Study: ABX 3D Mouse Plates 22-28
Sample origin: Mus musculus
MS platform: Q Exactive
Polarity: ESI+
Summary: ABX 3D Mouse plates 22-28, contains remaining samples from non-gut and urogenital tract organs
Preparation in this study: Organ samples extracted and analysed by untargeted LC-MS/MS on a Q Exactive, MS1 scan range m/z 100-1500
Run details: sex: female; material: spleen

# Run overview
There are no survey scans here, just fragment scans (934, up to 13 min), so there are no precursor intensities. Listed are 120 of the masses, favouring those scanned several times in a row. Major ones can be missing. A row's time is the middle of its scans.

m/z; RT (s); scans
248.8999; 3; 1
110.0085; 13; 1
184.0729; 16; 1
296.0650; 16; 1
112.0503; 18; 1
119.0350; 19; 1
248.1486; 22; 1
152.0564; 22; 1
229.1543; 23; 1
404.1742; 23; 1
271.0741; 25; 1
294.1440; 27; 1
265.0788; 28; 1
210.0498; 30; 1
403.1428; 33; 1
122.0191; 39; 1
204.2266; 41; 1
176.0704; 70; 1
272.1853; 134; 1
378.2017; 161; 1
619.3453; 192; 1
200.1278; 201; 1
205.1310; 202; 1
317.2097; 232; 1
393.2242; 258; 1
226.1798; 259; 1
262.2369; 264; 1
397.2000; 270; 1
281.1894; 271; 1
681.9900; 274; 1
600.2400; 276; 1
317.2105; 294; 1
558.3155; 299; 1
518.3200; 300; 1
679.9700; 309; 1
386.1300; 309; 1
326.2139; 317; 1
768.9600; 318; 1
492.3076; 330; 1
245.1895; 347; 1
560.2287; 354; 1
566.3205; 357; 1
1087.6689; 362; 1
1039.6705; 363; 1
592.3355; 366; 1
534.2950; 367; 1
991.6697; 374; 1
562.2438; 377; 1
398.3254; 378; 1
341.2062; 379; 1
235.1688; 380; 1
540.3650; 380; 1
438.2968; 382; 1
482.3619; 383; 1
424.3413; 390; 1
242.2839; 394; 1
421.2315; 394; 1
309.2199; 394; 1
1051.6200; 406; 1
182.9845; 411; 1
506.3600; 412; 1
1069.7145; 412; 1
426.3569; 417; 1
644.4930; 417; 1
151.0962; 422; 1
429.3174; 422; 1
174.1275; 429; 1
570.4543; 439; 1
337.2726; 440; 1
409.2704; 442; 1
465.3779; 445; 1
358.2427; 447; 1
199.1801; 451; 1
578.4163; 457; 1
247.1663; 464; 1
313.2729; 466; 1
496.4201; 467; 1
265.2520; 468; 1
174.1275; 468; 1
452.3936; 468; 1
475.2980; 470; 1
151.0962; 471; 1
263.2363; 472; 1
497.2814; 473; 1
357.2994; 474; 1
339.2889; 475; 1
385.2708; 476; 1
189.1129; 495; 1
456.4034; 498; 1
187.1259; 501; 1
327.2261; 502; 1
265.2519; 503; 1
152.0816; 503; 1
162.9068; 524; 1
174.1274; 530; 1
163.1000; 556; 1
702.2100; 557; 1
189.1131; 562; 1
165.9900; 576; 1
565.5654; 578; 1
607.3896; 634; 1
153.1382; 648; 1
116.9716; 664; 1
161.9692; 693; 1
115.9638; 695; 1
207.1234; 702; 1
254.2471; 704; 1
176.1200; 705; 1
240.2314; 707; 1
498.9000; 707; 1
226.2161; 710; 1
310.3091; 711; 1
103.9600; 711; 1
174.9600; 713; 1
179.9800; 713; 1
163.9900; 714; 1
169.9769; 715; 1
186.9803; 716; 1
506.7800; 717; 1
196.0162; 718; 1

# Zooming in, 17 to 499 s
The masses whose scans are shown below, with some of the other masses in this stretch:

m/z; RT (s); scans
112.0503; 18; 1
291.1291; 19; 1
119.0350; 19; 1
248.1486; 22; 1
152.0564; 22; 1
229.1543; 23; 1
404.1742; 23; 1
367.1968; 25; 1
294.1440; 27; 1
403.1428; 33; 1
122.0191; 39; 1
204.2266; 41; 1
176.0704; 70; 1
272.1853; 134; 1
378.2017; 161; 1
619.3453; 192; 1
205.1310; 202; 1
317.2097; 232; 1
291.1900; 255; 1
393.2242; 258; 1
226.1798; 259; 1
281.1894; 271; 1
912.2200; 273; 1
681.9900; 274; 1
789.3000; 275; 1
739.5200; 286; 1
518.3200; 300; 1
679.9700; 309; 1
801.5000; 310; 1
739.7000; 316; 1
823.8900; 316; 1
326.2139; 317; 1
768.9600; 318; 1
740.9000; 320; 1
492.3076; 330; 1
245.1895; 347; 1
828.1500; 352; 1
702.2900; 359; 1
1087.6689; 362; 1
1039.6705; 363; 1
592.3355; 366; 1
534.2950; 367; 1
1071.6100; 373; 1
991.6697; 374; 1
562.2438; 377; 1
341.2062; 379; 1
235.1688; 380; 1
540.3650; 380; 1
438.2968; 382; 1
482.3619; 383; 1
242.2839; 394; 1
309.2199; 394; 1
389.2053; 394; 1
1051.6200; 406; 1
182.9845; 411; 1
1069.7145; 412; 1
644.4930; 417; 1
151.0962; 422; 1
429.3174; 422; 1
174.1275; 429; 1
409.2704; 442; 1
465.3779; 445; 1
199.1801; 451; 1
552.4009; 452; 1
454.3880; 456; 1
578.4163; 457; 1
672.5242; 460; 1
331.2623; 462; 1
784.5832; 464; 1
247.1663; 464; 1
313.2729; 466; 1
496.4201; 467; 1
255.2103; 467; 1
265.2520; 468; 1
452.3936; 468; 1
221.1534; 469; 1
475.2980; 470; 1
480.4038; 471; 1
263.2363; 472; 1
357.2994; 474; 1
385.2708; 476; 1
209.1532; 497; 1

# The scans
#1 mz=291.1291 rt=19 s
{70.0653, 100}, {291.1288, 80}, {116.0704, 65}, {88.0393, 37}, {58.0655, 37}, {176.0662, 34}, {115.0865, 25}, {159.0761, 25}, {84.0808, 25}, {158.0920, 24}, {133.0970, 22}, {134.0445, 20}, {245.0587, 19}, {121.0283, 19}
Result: Fragment formulas: 116.0704 C5H10NO2+, 70.0653 C4H8N+. Tentatively Argininosuccinic acid, N=C(NCCCC(N)C(=O)O)NC(CC(=O)O)C(=O)O or a related isomer (C10H18N4O6, [M+H]+).

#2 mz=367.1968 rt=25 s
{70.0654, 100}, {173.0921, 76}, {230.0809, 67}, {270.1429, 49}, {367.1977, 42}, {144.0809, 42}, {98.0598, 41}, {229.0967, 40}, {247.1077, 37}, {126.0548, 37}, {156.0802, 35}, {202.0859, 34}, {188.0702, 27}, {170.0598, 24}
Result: Peaks explained: 173.0921 C7H13N2O3+, 144.0809 C10H10N+, 98.0598 C5H8NO+, 70.0654 C4H8N+. Ion formula probably C17H27N4O5+.

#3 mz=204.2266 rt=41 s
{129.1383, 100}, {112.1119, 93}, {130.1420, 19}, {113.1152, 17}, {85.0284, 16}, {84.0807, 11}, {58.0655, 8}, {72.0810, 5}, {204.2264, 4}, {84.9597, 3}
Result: Ion formula C10H27N4+; adduct and structure open. What was isolated is the M+1 isotope of that ion.

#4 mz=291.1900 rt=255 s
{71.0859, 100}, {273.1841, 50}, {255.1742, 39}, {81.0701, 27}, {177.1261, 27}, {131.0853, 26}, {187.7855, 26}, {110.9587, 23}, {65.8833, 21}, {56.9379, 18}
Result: Fragments with one fitting formula: 131.0853 C10H11+, 81.0701 C6H9+, 71.0859 C5H11+.

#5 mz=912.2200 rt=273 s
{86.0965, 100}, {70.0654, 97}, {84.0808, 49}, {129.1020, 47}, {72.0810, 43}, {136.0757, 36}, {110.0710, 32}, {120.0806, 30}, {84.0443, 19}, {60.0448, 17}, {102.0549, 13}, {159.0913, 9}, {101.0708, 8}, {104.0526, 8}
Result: Fragments with one fitting formula: 129.1020 C6H13N2O+, 86.0965 C5H12N+, 84.0808 C5H10N+, 72.0810 C4H10N+, 70.0654 C4H8N+. Often a marker: 86.0965 (leucine or isoleucine immonium), 84.0808 (lysine or pipecolate immonium), 70.0654 (proline immonium); isomers are possible.

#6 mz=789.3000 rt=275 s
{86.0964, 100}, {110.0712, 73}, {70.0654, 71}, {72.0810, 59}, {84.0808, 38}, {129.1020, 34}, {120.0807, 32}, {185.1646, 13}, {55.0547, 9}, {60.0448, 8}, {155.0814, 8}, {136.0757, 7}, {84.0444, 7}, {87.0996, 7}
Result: Fragments with one fitting formula: 110.0712 C5H8N3+, 86.0964 C5H12N+, 84.0808 C5H10N+, 72.0810 C4H10N+, 70.0654 C4H8N+. Often a marker: 110.0712 (histidine immonium), 86.0964 (leucine or isoleucine immonium), 84.0808 (lysine or pipecolate immonium); isomers are possible.

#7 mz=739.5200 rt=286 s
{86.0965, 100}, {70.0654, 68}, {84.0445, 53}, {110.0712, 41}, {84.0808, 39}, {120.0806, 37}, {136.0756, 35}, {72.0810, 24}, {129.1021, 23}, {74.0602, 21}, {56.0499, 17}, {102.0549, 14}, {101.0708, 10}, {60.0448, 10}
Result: Fragments with one fitting formula: 110.0712 C5H8N3+, 86.0965 C5H12N+, 84.0808 C5H10N+, 84.0445 C4H6NO+, 70.0654 C4H8N+. Often a marker: 110.0712 (histidine immonium), 86.0965 (leucine or isoleucine immonium), 84.0808 (lysine or pipecolate immonium); isomers are possible. Tentative formulas, best first: C39H71N4O9+ 0.33.

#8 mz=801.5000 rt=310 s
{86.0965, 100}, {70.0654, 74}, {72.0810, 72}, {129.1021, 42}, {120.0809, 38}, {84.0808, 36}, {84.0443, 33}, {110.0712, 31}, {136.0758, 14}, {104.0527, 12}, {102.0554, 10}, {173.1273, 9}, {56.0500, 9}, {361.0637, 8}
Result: Fragments with one fitting formula: 129.1021 C6H13N2O+, 120.0809 C8H10N+, 86.0965 C5H12N+, 72.0810 C4H10N+, 70.0654 C4H8N+. Often a marker: 120.0809 (phenylalanine immonium), 86.0965 (leucine or isoleucine immonium), 70.0654 (proline immonium); isomers are possible.

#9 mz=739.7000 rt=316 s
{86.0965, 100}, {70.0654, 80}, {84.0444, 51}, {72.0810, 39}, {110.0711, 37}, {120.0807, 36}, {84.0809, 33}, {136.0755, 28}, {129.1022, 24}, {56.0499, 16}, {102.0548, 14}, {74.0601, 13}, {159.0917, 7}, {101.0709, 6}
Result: Fragments with one fitting formula: 110.0711 C5H8N3+, 86.0965 C5H12N+, 84.0444 C4H6NO+, 72.0810 C4H10N+, 70.0654 C4H8N+. Often a marker: 110.0711 (histidine immonium), 86.0965 (leucine or isoleucine immonium), 84.0444 (glutamate or glutamine fragment); isomers are possible.

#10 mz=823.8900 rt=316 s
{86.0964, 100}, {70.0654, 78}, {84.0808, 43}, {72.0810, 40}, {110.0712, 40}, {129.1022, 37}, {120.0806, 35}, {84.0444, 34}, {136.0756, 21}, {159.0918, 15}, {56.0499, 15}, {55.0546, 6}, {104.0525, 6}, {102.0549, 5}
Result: Fragments with one fitting formula: 110.0712 C5H8N3+, 86.0964 C5H12N+, 84.0808 C5H10N+, 72.0810 C4H10N+, 70.0654 C4H8N+. Often a marker: 110.0712 (histidine immonium), 86.0964 (leucine or isoleucine immonium), 84.0808 (lysine or pipecolate immonium); isomers are possible.

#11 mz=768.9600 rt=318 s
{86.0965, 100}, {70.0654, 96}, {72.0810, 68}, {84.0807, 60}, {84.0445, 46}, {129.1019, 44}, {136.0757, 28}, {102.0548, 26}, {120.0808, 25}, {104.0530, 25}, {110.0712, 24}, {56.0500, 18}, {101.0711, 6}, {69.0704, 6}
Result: Fragments with one fitting formula: 86.0965 C5H12N+, 84.0807 C5H10N+, 84.0445 C4H6NO+, 72.0810 C4H10N+, 70.0654 C4H8N+. Often a marker: 86.0965 (leucine or isoleucine immonium), 84.0807 (lysine or pipecolate immonium), 84.0445 (glutamate or glutamine fragment); isomers are possible.

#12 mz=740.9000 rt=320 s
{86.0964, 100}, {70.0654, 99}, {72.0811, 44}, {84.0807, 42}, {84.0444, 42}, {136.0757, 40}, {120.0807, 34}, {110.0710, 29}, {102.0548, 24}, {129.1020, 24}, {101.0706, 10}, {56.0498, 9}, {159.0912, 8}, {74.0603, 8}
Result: Fragments with one fitting formula: 86.0964 C5H12N+, 84.0807 C5H10N+, 84.0444 C4H6NO+, 72.0811 C4H10N+, 70.0654 C4H8N+. Often a marker: 86.0964 (leucine or isoleucine immonium), 84.0807 (lysine or pipecolate immonium), 84.0444 (glutamate or glutamine fragment); isomers are possible.

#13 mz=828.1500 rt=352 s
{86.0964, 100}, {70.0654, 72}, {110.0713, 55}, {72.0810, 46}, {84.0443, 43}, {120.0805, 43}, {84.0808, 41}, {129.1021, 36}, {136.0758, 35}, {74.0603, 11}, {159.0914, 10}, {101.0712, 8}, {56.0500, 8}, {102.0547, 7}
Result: Fragments with one fitting formula: 110.0713 C5H8N3+, 86.0964 C5H12N+, 84.0443 C4H6NO+, 72.0810 C4H10N+, 70.0654 C4H8N+. Often a marker: 110.0713 (histidine immonium), 86.0964 (leucine or isoleucine immonium), 84.0443 (glutamate or glutamine fragment); isomers are possible.

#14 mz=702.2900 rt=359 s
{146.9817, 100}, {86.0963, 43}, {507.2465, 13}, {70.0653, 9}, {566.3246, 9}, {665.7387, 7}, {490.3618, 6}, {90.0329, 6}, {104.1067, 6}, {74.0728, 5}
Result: Fragments with one fitting formula: 104.1067 C5H14NO+, 86.0963 C5H12N+, 70.0653 C4H8N+. Often a marker: 86.0963 (leucine or isoleucine immonium); isomers are possible.

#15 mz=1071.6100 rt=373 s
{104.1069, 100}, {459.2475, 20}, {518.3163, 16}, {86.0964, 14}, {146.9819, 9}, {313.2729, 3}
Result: Fragments with one fitting formula: 104.1069 C5H14NO+, 86.0964 C5H12N+. Often a marker: 104.1069 (choline); isomers are possible.

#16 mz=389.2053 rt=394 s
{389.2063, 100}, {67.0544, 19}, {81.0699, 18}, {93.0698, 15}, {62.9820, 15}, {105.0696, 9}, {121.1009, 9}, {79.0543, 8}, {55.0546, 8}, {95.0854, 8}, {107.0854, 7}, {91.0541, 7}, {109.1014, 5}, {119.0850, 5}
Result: Tentative formulas, best first: C21H29N2O5+ 0.57. The first would be C21H28N2O5 as [M+H]+. If C21H29N2O5+: peaks explained: 93.0698 C7H9+, 81.0699 C6H9+, 67.0544 C5H7+.

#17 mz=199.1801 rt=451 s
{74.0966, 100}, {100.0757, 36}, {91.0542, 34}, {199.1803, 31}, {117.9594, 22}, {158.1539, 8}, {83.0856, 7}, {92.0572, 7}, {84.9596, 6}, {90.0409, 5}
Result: Peaks explained: 100.0757 C5H10NO+, 74.0966 C4H12N+. C11H23N2O+; most likely C11H22N2O as [M+H]+. No structure assigned. Likely class: Organic carbonic acids and derivatives.
Possible structures for C11H22N2O [M+H]+ (probability):
- 3-cyclohexyl-1,1-diethylurea, CCN(CC)C(=O)NC1CCCCC1 (0.38)
- something else (0.62)

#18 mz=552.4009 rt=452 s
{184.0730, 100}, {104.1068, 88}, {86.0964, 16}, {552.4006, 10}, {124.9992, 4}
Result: Peaks explained: 184.0730 C5H15NO4P+, 104.1068 C5H14NO+, 86.0964 C5H12N+. Fragments are those of a lysophosphatidylcholine. Mass fits LPC 20:0, C28H58NO7P, as [M+H]+.

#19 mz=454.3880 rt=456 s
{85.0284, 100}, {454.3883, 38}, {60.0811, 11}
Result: Fragments: 85.0284 C4H5O2+, 60.0811 C3H10N+. Ion formula C27H52NO4+; adduct and structure open. Likely class: Fatty Acyls.

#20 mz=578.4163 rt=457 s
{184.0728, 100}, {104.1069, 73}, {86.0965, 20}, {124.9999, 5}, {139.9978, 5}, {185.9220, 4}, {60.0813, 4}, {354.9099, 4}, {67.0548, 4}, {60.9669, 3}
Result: Level 3: LPC 22:1 | C30H60NO7P | [M+H]+. The chain is known only by its carbons and double bonds.

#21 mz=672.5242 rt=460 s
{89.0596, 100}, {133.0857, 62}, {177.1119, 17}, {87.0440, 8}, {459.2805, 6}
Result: C34H74NO11+; most likely C34H70O11 as [M+NH4]+. No structure assigned. Likely class: Organooxygen compounds.
Possible structures for C34H70O11 [M+NH4]+ (probability):
- CCCCCCCCCCCCCCOCCOCCOCCOCCOCCOCCOCCOCCOCCOCCO (0.28)
- CCCCCCCCCCCCC(C)OCCOCCOCCOCCOCCOCCOCCOCCOCCOCCO (in silico) (0.05)
- something else (0.67)

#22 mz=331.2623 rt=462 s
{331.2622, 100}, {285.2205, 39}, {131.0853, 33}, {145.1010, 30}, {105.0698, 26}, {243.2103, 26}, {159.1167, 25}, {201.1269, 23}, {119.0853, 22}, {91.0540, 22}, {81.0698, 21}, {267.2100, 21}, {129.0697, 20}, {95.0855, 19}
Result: Assigned product ions: 285.2205 C20H29O+, 243.2103 C18H27+, 159.1167 C12H15+, 145.1010 C11H13+, 131.0853 C10H11+, 105.0698 C8H9+. Ion formula C22H35O2+; adduct and structure open.

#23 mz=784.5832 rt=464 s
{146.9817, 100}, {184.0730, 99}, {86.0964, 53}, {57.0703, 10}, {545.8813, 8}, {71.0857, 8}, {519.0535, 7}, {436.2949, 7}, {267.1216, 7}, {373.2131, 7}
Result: Fragments: 146.9817 C2H5NaO4P+, 86.0964 C5H12N+. Ion formula C42H84NNaO8P+; adduct and structure open. Likely class: Glycerophospholipids.

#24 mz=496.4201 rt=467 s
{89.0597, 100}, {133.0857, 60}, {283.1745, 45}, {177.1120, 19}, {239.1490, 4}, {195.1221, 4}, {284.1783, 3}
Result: C26H58NO7+; most likely C26H54O7 as [M+NH4]+. No structure assigned. Likely class: Organooxygen compounds.

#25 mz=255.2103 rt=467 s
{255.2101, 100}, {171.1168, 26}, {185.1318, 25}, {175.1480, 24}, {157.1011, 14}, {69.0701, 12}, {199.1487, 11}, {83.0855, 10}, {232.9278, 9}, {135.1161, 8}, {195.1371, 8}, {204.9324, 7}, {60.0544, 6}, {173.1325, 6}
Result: Ion formula C19H27+; adduct and structure open.
Possible structures for C19H28O [M+H-H2O]+ (probability):
- Cc1cc2c(cc1CO)C1(C)CCCC(C)(C)C1CC2 (0.06)
- 4,5,5,8,8-pentamethyl-1,2,3,4,6,7-hexahydroanthracen-1-ol, CC1CCC(O)c2cc3c(cc21)C(C)(C)CCC3(C)C (0.04)
- something else (0.90)

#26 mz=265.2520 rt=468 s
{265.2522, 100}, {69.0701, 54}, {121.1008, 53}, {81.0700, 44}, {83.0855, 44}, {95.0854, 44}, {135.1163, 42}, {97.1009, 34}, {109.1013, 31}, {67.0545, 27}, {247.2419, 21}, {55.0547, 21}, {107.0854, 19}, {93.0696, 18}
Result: Assigned ions: 121.1008 C9H13+, 81.0700 C6H9+, 69.0701 C5H9+. Ion formula C18H33O+; adduct and structure open. Likely class: Fatty Acyls.

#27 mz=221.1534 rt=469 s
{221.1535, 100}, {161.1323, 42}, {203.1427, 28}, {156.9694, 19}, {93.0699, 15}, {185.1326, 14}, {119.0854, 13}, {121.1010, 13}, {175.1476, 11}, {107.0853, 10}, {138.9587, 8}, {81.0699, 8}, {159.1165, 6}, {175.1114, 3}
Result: Fragments: 203.1427 C14H19O+, 161.1323 C12H17+, 93.0699 C7H9+. Ion formula C14H21O2+; adduct and structure open.

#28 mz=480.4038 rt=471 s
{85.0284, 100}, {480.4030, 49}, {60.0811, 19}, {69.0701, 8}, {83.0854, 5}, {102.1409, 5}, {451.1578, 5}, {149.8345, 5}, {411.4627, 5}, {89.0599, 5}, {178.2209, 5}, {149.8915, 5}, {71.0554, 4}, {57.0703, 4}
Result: Fragments: 85.0284 C4H5O2+, 83.0854 C6H11+, 69.0701 C5H9+, 60.0811 C3H10N+. Ion formula C29H54NO4+; adduct and structure open. Likely class: Fatty Acyls.

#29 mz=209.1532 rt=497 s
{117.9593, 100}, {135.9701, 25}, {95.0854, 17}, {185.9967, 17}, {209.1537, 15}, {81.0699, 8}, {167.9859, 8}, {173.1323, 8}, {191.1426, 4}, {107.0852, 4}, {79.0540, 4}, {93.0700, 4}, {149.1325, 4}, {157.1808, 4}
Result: Assigned ions: 95.0854 C7H11+, 81.0699 C6H9+. Ion formula probably C13H21O2+. Some main peaks are unassigned, so the spectrum may be mixed.

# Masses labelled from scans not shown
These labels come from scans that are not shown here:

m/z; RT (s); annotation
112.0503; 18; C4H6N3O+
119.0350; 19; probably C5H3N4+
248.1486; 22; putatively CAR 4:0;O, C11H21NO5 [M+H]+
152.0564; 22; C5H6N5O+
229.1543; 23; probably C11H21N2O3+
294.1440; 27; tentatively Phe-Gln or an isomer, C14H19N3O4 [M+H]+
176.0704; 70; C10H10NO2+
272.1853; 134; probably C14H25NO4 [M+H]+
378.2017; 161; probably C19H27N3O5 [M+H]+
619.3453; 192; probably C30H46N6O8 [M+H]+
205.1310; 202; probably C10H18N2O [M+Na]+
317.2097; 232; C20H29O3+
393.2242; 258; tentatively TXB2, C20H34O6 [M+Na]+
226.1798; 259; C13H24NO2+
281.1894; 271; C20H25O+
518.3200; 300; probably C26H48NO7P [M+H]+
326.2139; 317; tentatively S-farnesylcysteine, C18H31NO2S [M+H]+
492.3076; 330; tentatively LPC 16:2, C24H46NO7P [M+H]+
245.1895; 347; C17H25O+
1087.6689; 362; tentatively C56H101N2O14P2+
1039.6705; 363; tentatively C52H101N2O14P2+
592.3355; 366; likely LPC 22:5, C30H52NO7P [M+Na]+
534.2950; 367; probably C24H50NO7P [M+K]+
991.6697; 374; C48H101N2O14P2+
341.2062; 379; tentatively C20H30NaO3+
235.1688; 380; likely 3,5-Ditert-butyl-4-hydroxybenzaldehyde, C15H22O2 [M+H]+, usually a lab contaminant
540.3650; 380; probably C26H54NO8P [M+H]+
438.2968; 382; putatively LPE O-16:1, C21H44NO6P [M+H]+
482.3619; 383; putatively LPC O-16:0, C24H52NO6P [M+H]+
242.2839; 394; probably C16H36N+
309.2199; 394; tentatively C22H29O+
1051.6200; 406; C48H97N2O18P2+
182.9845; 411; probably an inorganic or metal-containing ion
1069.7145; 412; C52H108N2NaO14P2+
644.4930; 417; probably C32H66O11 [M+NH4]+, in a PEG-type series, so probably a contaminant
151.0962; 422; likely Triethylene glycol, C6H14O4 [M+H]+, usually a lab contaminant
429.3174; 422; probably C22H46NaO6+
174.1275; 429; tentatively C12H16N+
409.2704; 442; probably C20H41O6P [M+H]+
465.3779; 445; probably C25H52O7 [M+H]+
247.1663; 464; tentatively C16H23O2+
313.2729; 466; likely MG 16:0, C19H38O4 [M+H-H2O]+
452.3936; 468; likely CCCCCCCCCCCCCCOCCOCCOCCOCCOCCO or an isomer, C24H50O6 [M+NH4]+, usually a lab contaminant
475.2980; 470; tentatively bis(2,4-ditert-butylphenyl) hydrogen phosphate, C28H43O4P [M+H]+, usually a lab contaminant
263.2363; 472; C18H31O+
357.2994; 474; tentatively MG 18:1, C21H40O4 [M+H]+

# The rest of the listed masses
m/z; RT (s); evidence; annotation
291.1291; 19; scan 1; tentatively Argininosuccinic acid or an isomer, C10H18N4O6 [M+H]+
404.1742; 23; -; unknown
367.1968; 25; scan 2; tentatively C17H27N4O5+
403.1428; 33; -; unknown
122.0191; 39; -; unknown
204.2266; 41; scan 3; perhaps an isotope peak of C10H27N4+
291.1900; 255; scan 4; unknown
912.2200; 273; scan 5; unknown
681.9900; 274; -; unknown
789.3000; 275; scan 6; unknown
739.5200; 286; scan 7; unknown
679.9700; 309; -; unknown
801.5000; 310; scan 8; unknown
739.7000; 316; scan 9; unknown
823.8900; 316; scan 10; unknown
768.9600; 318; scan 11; unknown
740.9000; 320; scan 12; unknown
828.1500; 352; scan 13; unknown
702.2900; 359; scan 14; unknown
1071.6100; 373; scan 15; unknown
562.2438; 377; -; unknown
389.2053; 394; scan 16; unknown
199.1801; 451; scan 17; probably C11H22N2O [M+H]+
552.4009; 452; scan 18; LPC 20:0, C28H58NO7P [M+H]+
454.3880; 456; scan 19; C27H52NO4+
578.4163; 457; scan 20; LPC 22:1, C30H60NO7P [M+H]+
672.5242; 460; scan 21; probably C34H70O11 [M+NH4]+, in a PEG-type series, so probably a contaminant
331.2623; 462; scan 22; C22H35O2+
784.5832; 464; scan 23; C42H84NNaO8P+
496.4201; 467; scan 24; probably C26H54O7 [M+NH4]+, in a PEG-type series, so probably a contaminant
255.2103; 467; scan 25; C19H27+
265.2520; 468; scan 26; C18H33O+
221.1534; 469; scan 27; C14H21O2+
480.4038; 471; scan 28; C29H54NO4+
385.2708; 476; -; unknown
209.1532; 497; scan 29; tentatively C13H21O2+ (the spectrum may be mixed)